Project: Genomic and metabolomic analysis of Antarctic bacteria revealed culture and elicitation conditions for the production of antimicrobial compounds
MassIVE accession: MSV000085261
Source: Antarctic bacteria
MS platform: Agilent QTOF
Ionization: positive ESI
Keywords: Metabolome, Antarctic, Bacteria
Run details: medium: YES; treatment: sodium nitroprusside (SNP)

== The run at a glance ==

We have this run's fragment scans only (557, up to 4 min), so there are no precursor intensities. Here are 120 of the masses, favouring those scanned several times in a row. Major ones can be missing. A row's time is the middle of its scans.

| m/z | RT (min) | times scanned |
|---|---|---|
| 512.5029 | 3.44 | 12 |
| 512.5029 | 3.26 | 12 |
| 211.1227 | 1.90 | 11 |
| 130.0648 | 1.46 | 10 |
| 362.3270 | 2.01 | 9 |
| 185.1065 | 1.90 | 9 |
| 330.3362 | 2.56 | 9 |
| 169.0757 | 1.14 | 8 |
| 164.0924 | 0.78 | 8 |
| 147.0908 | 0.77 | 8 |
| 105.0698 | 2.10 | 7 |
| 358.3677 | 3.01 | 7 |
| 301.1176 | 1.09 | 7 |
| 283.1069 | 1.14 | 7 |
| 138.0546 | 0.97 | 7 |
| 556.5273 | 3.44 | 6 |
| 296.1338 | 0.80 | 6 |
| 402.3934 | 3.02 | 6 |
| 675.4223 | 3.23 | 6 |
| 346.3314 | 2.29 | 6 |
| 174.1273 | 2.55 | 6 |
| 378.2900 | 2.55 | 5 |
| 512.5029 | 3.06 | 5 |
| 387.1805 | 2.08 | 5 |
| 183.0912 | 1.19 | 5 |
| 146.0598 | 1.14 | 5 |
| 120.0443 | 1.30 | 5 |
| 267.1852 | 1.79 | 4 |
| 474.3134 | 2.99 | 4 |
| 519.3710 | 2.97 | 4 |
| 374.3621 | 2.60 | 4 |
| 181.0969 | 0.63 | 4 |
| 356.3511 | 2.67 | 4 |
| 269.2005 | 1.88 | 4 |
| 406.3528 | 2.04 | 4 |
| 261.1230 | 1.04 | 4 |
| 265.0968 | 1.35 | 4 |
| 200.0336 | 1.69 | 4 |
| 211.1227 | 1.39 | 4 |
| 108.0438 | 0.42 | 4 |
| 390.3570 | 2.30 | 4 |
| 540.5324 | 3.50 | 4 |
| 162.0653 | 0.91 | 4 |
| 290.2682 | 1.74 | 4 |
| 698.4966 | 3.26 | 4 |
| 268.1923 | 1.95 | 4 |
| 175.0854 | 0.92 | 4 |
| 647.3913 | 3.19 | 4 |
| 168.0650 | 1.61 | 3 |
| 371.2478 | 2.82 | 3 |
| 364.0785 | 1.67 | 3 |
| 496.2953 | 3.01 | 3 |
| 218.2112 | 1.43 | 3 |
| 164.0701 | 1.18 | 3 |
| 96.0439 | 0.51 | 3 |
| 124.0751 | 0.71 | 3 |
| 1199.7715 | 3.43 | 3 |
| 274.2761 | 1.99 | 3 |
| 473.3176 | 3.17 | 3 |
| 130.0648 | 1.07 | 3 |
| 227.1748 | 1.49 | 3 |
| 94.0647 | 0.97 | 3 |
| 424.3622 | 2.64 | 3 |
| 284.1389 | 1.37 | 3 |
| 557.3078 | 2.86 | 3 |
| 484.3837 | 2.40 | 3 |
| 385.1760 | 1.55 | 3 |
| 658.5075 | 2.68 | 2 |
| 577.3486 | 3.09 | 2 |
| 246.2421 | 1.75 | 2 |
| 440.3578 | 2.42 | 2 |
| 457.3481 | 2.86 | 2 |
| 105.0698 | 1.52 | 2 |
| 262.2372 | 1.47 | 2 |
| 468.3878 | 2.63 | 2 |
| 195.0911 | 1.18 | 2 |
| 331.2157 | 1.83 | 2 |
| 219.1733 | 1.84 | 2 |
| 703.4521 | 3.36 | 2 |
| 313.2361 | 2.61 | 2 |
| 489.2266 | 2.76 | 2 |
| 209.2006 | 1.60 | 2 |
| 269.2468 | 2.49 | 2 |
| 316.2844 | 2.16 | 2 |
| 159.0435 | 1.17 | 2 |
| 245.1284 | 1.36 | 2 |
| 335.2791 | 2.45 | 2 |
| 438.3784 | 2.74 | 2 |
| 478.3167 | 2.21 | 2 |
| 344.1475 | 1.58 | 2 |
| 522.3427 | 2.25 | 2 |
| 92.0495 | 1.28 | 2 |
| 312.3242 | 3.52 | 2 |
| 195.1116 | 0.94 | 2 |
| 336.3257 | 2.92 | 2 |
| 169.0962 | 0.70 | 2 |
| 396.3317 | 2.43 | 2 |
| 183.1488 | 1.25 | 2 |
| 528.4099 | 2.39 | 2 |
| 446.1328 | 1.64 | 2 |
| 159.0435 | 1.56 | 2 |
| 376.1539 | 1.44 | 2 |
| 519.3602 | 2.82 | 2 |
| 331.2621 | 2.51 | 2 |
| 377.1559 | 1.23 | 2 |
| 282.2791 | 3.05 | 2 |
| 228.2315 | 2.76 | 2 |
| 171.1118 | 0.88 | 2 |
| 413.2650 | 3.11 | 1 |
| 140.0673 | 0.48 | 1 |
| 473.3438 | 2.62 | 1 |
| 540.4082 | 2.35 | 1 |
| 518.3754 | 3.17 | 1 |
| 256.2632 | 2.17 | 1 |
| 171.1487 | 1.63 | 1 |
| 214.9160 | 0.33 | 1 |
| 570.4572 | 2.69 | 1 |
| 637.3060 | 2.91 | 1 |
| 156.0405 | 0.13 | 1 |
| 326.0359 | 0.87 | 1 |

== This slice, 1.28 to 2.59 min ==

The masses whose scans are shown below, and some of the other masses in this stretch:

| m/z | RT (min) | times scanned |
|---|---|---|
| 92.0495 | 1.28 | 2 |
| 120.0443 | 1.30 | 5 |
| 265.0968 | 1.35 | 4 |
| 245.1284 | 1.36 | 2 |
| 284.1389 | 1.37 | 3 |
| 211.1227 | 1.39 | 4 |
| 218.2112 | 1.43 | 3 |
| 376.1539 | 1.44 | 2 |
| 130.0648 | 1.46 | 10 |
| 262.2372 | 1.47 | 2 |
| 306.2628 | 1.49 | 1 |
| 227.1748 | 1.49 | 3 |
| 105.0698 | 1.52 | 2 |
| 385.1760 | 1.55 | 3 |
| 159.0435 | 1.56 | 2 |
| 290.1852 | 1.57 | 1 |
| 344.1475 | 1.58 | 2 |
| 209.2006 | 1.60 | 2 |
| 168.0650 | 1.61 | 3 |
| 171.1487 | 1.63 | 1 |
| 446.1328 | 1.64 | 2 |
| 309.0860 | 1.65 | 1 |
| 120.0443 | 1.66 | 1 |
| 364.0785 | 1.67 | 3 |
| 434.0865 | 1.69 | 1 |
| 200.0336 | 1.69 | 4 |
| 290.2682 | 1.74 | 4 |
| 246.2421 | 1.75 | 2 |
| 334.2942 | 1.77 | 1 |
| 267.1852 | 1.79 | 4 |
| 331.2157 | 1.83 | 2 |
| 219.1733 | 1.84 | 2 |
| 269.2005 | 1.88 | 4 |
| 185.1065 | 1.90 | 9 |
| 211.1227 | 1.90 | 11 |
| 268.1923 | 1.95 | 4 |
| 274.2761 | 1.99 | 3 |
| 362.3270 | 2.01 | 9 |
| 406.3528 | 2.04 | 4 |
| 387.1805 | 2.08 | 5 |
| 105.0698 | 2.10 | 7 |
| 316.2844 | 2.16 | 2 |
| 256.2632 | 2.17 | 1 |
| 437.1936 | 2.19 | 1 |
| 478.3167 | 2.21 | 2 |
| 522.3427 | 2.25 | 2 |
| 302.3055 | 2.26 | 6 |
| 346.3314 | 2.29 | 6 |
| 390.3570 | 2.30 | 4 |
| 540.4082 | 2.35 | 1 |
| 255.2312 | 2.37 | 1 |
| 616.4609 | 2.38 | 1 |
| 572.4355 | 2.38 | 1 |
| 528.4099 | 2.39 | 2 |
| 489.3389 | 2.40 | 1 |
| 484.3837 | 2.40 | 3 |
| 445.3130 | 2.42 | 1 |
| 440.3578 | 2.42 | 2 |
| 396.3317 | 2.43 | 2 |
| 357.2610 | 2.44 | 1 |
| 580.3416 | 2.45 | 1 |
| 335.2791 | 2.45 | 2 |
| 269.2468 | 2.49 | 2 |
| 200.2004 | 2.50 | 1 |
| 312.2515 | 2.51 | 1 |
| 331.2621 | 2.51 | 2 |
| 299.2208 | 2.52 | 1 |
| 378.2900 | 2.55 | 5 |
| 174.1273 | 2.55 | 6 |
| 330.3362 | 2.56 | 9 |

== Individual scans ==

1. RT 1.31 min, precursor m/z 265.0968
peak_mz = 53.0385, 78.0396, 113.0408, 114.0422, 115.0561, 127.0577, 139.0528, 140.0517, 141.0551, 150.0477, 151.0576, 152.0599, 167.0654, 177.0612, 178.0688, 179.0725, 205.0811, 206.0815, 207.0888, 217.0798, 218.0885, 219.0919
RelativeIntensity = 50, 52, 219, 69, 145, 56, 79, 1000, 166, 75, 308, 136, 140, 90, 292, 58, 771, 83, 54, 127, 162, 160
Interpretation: C16H13N2O2+; most likely C16H12N2O2 as [M+H]+. No structure assigned. Much of the strong signal is not assigned to this ion.

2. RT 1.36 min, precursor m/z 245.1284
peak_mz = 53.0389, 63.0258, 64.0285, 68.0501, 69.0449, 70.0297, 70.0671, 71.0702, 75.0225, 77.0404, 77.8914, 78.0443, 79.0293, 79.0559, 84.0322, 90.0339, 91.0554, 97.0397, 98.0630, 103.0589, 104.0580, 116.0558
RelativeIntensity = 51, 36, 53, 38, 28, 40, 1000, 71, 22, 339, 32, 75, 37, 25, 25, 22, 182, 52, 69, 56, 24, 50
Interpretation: C14H17N2O2+; most likely C14H16N2O2 as [M+H]+. No structure assigned. Much of the strong signal is not assigned to this ion.

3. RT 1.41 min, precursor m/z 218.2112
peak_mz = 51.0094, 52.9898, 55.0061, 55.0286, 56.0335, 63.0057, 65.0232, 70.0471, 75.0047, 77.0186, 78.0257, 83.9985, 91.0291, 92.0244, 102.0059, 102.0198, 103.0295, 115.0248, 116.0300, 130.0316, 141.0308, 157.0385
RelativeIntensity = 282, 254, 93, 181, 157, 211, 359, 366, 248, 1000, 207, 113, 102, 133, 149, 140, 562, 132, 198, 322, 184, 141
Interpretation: Best ion formula, uncertain: C12H28NO2+. A better scan would help confirm this. Much of the strong signal is not assigned to this ion.

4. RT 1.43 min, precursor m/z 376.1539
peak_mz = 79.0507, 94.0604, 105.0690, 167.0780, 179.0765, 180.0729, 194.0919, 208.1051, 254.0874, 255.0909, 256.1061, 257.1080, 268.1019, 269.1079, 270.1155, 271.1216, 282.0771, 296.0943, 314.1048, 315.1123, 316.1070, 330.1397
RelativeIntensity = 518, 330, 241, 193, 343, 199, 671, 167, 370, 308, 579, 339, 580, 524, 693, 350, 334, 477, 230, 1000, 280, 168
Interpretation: No annotation.

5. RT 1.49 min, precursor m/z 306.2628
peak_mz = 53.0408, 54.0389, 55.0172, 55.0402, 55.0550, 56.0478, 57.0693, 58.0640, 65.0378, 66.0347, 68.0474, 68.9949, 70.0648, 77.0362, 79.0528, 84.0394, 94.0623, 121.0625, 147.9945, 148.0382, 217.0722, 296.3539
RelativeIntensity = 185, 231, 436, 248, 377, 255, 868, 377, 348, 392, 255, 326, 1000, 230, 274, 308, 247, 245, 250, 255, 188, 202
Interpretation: C16H36NO4+; most likely C16H35NO4 as [M+H]+. No structure assigned. A better scan would help confirm this.
Ranked candidates for C16H35NO4 [M+H]+: 15% 2-[2-[2-(2-hydroxyethoxy)ethyl-octylamino]ethoxy]ethanol, CCCCCCCCN(CCOCCO)CCOCCO; 85% none of these
Peaks: 55.0172: C3H3O+; 55.0550: C4H7+; 56.0478: C3H6N+; 57.0693: C4H9+; 58.0640: C3H8N+; 65.0378: C5H5+; 66.0347: C4H4N+; 70.0648: C4H8N+; 79.0528: C6H7+

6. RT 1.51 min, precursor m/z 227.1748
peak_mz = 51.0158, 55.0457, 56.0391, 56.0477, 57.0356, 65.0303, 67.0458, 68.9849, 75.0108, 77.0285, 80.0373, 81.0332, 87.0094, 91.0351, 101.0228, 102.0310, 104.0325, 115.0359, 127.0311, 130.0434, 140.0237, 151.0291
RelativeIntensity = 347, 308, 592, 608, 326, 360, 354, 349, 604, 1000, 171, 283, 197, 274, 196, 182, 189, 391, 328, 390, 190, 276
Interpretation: Best ion formula, uncertain: C12H23N2O2+. A better scan would help confirm this. Much of the strong signal is not assigned to this ion.

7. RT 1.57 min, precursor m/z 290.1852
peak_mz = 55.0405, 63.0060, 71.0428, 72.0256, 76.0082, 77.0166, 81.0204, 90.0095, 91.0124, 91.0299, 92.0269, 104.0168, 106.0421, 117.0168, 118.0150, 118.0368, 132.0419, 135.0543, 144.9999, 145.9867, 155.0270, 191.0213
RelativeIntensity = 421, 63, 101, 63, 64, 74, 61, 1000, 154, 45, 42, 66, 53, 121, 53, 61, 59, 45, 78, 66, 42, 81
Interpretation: Formula candidates: C14H29NO3P+ 0.12.

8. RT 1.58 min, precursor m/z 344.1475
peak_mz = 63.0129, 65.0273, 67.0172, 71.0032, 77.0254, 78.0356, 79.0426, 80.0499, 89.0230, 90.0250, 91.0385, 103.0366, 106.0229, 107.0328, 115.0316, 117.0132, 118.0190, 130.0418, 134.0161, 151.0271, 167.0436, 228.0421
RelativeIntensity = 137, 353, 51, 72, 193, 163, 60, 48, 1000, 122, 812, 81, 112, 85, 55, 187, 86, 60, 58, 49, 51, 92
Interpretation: [M+H]+ of C19H21NO5; probably n-feruloyl-3-methoxytyramine, COc1cc(C=CC(=O)NCCc2ccc(O)c(OC)c2)ccc1O or a near isomer. A better scan would help confirm this.
Ranked candidates for C19H21NO5 [M+H]+: 27% n-feruloyl-3-methoxytyramine, COc1cc(C=CC(=O)NCCc2ccc(O)c(OC)c2)ccc1O; 4% Feruloyl O-methyldopamine, COc1ccc(CCNC(=O)C=Cc2ccc(O)c(OC)c2)cc1O; 3% COc1ccc(C=CC(=O)NCCc2ccc(O)c(OC)c2)cc1O; 66% none of these
Peaks: 67.0172: C4H3O+; 80.0499: C5H6N+; 89.0230: C3H5O3+; 91.0385: C3H7O3+; 107.0328: C3H7O4+

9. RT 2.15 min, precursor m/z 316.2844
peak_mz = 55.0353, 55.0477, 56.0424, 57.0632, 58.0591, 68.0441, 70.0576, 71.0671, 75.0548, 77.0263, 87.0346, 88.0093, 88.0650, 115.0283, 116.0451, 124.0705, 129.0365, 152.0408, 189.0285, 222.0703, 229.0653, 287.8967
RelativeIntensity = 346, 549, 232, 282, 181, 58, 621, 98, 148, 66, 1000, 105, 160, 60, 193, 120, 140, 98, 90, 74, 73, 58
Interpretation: The ion is C18H38NO3+. A better scan would help confirm this. Much of the strong signal is not assigned to this ion.

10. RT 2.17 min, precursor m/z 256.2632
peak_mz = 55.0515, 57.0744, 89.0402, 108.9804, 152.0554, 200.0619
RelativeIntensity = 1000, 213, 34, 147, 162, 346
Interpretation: The ion is C16H34NO+. A better scan would help confirm this. Much of the strong signal is not assigned to this ion.

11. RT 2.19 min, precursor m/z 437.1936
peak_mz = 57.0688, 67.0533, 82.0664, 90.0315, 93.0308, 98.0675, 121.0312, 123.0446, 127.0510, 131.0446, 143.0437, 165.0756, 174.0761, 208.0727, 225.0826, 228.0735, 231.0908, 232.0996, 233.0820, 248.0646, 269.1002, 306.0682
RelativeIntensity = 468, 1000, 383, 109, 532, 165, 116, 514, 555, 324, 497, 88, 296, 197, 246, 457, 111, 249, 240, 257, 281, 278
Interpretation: Best ion formula, uncertain: C24H30NaO6+. A better scan would help confirm this.
Ranked candidates for C24H30O6 [M+Na]+: 24% Eplerenone, COC(=O)C1CC2=CC(=O)CCC2(C)C23OC2CC2(C)C(CCC24CCC(=O)O4)C13; 76% none of these
Peaks: 57.0688: C4H9+; 67.0533: C5H7+; 93.0308: C4H6NaO+; 123.0446: C7H7O2+; 165.0756: C6H13O5+; 233.0820: C13H13O4+

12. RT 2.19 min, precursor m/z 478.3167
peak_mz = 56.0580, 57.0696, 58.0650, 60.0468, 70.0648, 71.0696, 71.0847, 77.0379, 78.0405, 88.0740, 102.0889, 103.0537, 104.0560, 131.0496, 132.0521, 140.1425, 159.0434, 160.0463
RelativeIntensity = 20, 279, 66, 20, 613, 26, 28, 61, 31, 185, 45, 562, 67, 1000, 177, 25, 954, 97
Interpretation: Fragments with one fitting formula: 88.0740 C4H10NO+, 70.0648 C4H8N+, 58.0650 C3H8N+, 57.0696 C4H9+. Commonly read as 70.0648 (proline immonium), though other structures fit.

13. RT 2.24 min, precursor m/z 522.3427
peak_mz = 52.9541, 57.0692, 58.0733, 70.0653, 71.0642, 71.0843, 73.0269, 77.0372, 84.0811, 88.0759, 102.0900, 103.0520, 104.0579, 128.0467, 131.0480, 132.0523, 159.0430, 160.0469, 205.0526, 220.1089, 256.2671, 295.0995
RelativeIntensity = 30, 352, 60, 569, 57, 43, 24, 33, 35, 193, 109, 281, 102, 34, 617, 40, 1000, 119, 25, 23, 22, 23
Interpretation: Fragments with one fitting formula: 88.0759 C4H10NO+, 70.0653 C4H8N+, 57.0692 C4H9+. Commonly read as 70.0653 (proline immonium), though other structures fit.

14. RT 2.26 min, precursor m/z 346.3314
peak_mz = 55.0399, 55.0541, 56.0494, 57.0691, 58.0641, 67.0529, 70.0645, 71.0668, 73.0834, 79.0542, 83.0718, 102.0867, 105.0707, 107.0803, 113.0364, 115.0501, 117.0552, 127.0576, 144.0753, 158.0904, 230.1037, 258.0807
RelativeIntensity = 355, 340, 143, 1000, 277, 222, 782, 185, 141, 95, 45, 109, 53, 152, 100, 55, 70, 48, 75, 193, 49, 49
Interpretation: [M+H]+ of C20H43NO3; a weak lead is 2-[2-(2-hydroxyethoxy)ethyl-tetradecylamino]ethanol, CCCCCCCCCCCCCCN(CCO)CCOCCO or something close to it.
Ranked candidates for C20H43NO3 [M+H]+: 44% 2-[2-(2-hydroxyethoxy)ethyl-tetradecylamino]ethanol, CCCCCCCCCCCCCCN(CCO)CCOCCO; 25% 2-[2-hydroxyethyl(2-tetradecoxyethyl)amino]ethanol, CCCCCCCCCCCCCCOCCN(CCO)CCO; 31% none of these
Peaks: 55.0541: C4H7+; 56.0494: C3H6N+; 57.0691: C4H9+; 58.0641: C3H8N+; 67.0529: C5H7+; 70.0645: C4H8N+; 79.0542: C6H7+; 105.0707: C8H9+; 117.0552: C5H9O3+

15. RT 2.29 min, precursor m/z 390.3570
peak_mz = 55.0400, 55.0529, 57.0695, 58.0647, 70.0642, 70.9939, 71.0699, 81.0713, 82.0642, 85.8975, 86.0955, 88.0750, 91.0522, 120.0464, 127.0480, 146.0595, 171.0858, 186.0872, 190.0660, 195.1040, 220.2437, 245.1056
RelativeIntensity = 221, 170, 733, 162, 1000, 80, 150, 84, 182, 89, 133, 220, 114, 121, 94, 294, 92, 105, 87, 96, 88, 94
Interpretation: Formula candidates: C22H48NO4+ 0.66. Under C22H48NO4+: peaks explained: 57.0695 C4H9+, 55.0529 C4H7+.

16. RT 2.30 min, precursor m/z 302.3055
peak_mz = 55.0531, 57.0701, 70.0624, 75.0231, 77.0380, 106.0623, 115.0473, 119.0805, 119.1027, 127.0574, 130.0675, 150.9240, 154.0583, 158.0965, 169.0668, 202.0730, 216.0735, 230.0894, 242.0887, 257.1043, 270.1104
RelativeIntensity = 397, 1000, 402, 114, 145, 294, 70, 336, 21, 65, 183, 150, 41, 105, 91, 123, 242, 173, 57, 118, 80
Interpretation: The ion is C18H40NO2+. A better scan would help confirm this. Much of the strong signal is not assigned to this ion.

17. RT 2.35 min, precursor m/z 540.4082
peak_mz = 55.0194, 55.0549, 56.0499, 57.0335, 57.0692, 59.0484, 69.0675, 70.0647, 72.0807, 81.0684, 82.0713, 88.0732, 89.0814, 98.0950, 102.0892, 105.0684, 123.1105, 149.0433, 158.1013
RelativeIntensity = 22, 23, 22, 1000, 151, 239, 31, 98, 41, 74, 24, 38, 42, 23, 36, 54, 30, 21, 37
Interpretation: Best ion formula, uncertain: C27H58NO9+.
Ranked candidates for C27H54O9 [M+NH4]+: 13% C=CCOCC(C)OCC(C)OCC(C)OCC(C)OCC(C)OCC(C)OCC(C)OCC(C)O (in silico); 87% none of these
Peaks: 57.0335: C3H5O+; 57.0692: C4H9+; 59.0484: C3H7O+; 81.0684: C6H9+; 105.0684: C8H9+

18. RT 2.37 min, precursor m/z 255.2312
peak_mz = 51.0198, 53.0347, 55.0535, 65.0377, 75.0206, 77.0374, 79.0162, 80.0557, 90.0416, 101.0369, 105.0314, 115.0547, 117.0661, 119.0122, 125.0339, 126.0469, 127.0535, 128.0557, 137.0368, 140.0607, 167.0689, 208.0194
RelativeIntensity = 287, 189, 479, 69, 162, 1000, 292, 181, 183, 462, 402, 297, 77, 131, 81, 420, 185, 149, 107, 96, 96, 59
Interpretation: Best ion formula, uncertain: C16H31O2+.

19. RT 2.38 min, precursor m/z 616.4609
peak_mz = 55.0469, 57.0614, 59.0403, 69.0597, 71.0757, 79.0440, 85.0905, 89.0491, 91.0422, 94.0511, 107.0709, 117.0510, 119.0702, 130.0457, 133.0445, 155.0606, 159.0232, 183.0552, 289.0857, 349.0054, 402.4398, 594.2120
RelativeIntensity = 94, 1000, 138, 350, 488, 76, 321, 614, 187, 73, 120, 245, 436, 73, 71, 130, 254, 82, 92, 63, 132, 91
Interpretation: Best ion formula, uncertain: C30H66NO11+. A better scan would help confirm this. Much of the strong signal is not assigned to this ion.

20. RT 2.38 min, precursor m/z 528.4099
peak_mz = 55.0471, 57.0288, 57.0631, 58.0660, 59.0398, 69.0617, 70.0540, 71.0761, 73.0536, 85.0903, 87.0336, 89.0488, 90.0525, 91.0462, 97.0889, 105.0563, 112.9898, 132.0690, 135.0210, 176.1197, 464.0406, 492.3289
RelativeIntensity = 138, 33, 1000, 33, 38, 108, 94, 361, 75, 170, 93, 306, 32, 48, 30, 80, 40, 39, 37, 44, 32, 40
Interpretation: Best ion formula, uncertain: C26H58NO9+. A better scan would help confirm this. Much of the strong signal is not assigned to this ion.

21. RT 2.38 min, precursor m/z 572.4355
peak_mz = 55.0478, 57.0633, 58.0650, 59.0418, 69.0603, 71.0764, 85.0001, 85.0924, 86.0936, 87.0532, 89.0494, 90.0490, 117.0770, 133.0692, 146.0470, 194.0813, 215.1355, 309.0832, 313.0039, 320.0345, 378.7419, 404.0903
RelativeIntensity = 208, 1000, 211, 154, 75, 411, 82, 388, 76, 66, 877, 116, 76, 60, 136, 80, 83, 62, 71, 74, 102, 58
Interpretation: The ion is C28H62NO10+. A better scan would help confirm this. Much of the strong signal is not assigned to this ion.

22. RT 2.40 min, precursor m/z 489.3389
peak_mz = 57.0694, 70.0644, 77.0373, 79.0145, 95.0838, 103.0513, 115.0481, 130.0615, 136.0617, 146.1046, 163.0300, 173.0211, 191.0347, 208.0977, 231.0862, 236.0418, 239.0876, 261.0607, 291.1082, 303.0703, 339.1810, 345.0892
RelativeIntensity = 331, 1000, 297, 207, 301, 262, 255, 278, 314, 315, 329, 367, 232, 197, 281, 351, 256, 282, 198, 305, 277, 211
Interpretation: Fragments with one fitting formula: 70.0644 C4H8N+, 57.0694 C4H9+. Commonly read as 70.0644 (proline immonium), though other structures fit.

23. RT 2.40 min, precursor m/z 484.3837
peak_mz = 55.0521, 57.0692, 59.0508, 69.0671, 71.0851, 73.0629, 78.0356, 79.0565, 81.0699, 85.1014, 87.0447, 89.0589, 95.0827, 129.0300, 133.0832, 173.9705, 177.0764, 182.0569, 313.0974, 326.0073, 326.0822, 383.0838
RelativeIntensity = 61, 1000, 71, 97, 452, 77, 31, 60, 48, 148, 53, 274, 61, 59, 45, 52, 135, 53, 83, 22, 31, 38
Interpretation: [M+NH4]+ of C24H50O8; a weak lead is CCCCCCCCCCOCCOCCOCCOCCOCCOCCOCCO or something close to it.
Peaks: 57.0692: C4H9+; 71.0851: C5H11+; 73.0629: C4H9O+; 81.0699: C6H9+; 85.1014: C6H13+; 87.0447: C4H7O2+; 89.0589: C4H9O2+; 177.0764: C7H13O5+

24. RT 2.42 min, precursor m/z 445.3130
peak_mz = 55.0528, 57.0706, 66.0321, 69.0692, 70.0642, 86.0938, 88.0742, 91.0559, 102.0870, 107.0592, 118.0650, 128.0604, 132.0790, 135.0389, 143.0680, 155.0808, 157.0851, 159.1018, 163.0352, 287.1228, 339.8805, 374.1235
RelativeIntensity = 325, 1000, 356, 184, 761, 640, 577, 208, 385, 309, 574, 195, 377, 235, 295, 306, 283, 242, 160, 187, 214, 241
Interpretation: Fragments with one fitting formula: 118.0650 C8H8N+, 88.0742 C4H10NO+, 70.0642 C4H8N+, 69.0692 C5H9+, 57.0706 C4H9+, 55.0528 C4H7+. Commonly read as 70.0642 (proline immonium), though other structures fit.

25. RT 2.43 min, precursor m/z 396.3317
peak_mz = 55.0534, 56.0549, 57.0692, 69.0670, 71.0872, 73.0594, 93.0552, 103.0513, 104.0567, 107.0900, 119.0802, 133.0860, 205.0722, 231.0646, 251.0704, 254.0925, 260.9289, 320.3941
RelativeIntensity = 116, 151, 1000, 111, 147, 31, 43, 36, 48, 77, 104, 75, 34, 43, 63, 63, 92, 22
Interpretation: C20H46NO6+; most likely C20H42O6 as [M+NH4]+. No structure assigned. A better scan would help confirm this.
Peaks: 55.0534: C4H7+; 57.0692: C4H9+; 93.0552: C3H9O3+; 133.0860: C6H13O3+

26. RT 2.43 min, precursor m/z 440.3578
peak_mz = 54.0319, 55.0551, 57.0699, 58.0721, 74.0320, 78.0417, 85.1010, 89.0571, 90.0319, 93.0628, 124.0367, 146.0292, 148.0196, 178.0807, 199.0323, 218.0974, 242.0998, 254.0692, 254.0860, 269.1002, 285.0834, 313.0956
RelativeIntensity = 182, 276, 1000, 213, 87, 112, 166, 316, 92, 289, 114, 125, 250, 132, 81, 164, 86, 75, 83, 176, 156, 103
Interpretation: Best ion formula, uncertain: C22H50NO7+.

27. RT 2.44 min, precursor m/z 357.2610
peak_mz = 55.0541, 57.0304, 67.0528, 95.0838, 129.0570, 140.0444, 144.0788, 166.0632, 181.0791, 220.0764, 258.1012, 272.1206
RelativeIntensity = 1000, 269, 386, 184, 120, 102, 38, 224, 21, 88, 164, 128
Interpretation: C20H37O5+; most likely C20H36O5 as [M+H]+. No structure assigned. A better scan would help confirm this.
Peaks: 55.0541: C4H7+; 67.0528: C5H7+; 95.0838: C7H11+

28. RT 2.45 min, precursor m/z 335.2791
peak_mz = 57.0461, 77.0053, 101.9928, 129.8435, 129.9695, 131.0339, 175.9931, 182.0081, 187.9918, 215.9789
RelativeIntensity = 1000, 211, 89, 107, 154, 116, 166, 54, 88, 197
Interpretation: Best ion formula, uncertain: C18H39O5+. A better scan would help confirm this. Much of the strong signal is not assigned to this ion.

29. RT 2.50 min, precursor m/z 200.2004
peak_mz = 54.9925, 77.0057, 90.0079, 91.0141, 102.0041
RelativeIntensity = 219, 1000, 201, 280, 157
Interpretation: Best ion formula, uncertain: C12H26NO+. Much of the strong signal is not assigned to this ion.

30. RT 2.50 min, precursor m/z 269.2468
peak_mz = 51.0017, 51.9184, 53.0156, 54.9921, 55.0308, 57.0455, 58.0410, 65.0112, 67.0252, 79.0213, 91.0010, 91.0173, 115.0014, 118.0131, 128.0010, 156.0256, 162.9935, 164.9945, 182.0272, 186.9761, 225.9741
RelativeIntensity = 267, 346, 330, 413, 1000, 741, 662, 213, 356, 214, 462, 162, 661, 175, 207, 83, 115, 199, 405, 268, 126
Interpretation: Best ion formula, uncertain: C17H33O2+. A better scan would help confirm this. Much of the strong signal is not assigned to this ion.

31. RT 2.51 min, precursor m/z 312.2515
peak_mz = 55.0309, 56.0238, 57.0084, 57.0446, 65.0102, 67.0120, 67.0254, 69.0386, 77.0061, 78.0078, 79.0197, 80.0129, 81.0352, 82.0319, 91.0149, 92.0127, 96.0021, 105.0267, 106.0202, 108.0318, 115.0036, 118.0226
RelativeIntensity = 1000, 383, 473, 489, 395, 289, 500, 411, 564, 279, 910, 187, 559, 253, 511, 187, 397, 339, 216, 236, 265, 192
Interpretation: Fragments with one fitting formula: 80.0129 C4H2NO+, 57.0446 C2H5N2+.

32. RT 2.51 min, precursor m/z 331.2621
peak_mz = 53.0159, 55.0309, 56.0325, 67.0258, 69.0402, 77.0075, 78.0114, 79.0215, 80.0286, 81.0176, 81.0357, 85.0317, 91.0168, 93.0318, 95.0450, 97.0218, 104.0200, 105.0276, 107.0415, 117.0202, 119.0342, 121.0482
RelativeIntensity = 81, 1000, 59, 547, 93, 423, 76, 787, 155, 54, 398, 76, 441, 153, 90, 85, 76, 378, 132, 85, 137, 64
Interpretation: The ion is C22H35O2+. A better scan would help confirm this. Much of the strong signal is not assigned to this ion.

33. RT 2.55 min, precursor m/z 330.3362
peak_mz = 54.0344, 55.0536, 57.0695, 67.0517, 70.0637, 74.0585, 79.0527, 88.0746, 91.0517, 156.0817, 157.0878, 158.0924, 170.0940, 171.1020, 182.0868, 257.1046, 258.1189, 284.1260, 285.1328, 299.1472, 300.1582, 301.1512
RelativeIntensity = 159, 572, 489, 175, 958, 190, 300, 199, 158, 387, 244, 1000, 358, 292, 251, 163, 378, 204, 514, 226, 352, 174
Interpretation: Best ion formula, uncertain: C20H44NO2+. Much of the strong signal is not assigned to this ion.

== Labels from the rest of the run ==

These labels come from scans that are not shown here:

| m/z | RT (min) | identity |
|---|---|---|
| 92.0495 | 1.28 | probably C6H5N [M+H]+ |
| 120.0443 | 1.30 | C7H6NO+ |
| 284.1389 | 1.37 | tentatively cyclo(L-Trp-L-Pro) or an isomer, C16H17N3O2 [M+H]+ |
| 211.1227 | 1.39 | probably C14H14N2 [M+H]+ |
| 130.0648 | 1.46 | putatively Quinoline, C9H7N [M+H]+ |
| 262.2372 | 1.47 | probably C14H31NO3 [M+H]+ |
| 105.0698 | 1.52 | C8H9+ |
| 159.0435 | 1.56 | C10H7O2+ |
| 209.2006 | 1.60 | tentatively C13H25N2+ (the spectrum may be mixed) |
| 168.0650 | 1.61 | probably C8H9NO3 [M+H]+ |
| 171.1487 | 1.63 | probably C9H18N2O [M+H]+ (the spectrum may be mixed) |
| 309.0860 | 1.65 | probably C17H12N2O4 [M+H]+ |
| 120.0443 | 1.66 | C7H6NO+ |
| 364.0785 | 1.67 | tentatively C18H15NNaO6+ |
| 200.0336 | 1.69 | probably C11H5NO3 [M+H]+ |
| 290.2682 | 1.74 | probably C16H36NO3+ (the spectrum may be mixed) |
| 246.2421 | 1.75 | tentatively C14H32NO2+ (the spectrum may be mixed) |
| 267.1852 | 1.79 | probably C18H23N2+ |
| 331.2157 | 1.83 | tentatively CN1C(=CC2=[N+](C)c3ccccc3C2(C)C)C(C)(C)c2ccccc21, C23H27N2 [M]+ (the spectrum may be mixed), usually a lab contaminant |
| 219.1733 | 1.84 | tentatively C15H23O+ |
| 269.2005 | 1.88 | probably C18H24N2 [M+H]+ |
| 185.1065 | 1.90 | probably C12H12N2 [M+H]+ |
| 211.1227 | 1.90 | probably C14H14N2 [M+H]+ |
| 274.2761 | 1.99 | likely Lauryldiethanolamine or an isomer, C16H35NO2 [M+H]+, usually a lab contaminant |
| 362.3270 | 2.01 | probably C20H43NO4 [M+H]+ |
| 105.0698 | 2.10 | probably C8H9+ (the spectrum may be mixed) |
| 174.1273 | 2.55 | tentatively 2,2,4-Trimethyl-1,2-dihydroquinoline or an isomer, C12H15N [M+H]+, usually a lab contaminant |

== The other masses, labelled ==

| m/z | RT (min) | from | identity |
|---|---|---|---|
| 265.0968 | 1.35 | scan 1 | probably C16H12N2O2 [M+H]+ (the spectrum may be mixed) |
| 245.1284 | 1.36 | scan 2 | probably C14H16N2O2 [M+H]+ (the spectrum may be mixed) |
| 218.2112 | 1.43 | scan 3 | tentatively C12H28NO2+ (the spectrum may be mixed) |
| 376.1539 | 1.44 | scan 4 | unknown |
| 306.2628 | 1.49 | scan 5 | probably C16H35NO4 [M+H]+ |
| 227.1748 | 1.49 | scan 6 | tentatively C12H23N2O2+ (the spectrum may be mixed) |
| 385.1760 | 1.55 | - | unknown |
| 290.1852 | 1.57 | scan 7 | unknown |
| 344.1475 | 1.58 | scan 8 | likely n-feruloyl-3-methoxytyramine or an isomer, C19H21NO5 [M+H]+ |
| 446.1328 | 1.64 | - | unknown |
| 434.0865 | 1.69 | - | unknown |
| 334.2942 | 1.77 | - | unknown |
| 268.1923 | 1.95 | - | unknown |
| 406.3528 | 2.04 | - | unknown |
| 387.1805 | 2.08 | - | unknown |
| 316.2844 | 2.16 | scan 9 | probably C18H38NO3+ (the spectrum may be mixed) |
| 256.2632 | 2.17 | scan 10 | probably C16H34NO+ (the spectrum may be mixed) |
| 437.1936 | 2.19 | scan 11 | tentatively C24H30NaO6+ |
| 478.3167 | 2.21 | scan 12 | unknown |
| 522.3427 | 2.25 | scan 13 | unknown |
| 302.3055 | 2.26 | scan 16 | probably C18H40NO2+ (the spectrum may be mixed) |
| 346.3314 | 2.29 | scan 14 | tentatively 2-[2-(2-hydroxyethoxy)ethyl-tetradecylamino]ethanol or an isomer, C20H43NO3 [M+H]+, usually a lab contaminant |
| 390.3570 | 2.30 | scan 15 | unknown |
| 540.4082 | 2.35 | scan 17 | tentatively C27H58NO9+ |
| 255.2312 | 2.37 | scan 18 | tentatively C16H31O2+ |
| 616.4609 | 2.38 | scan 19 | tentatively C30H66NO11+ (the spectrum may be mixed), in a PEG-type series, so probably a contaminant |
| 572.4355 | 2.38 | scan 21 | probably C28H62NO10+ (the spectrum may be mixed), in a PEG-type series, so probably a contaminant |
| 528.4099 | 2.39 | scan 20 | tentatively C26H58NO9+ (the spectrum may be mixed), in a PEG-type series, so probably a contaminant |
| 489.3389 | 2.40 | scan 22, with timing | probably [M+Na]+ of the molecule that gives 484.3837 (tentatively CCCCCCCCCCOCCOCCOCCOCCOCCOCCOCCO or an isomer), usually a lab contaminant |
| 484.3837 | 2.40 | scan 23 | tentatively CCCCCCCCCCOCCOCCOCCOCCOCCOCCOCCO or an isomer, C24H50O8 [M+NH4]+, usually a lab contaminant |
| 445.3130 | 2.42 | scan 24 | unknown |
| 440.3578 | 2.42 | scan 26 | tentatively C22H50NO7+, in a PEG-type series, so probably a contaminant |
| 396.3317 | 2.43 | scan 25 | probably C20H42O6 [M+NH4]+, in a PEG-type series, so probably a contaminant |
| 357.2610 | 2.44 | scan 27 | probably C20H36O5 [M+H]+ |
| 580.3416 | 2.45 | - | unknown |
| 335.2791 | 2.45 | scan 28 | tentatively C18H39O5+ (the spectrum may be mixed) |
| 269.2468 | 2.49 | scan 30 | tentatively C17H33O2+ (the spectrum may be mixed) |
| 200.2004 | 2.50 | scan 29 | tentatively C12H26NO+ (the spectrum may be mixed) |
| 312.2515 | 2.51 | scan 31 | unknown |
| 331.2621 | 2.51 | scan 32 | probably C22H35O2+ (the spectrum may be mixed) |
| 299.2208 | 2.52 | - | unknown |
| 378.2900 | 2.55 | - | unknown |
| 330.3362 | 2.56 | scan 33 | tentatively C20H44NO2+ (the spectrum may be mixed) |

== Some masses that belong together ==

- At 2.40 min, 2 masses probably come from one molecule, tentatively CCCCCCCCCCOCCOCCOCCOCCOCCOCCOCCO or an isomer (C24H50O8), usually a lab contaminant: 484.3837 [M+NH4]+ and 489.3389 [M+Na]+.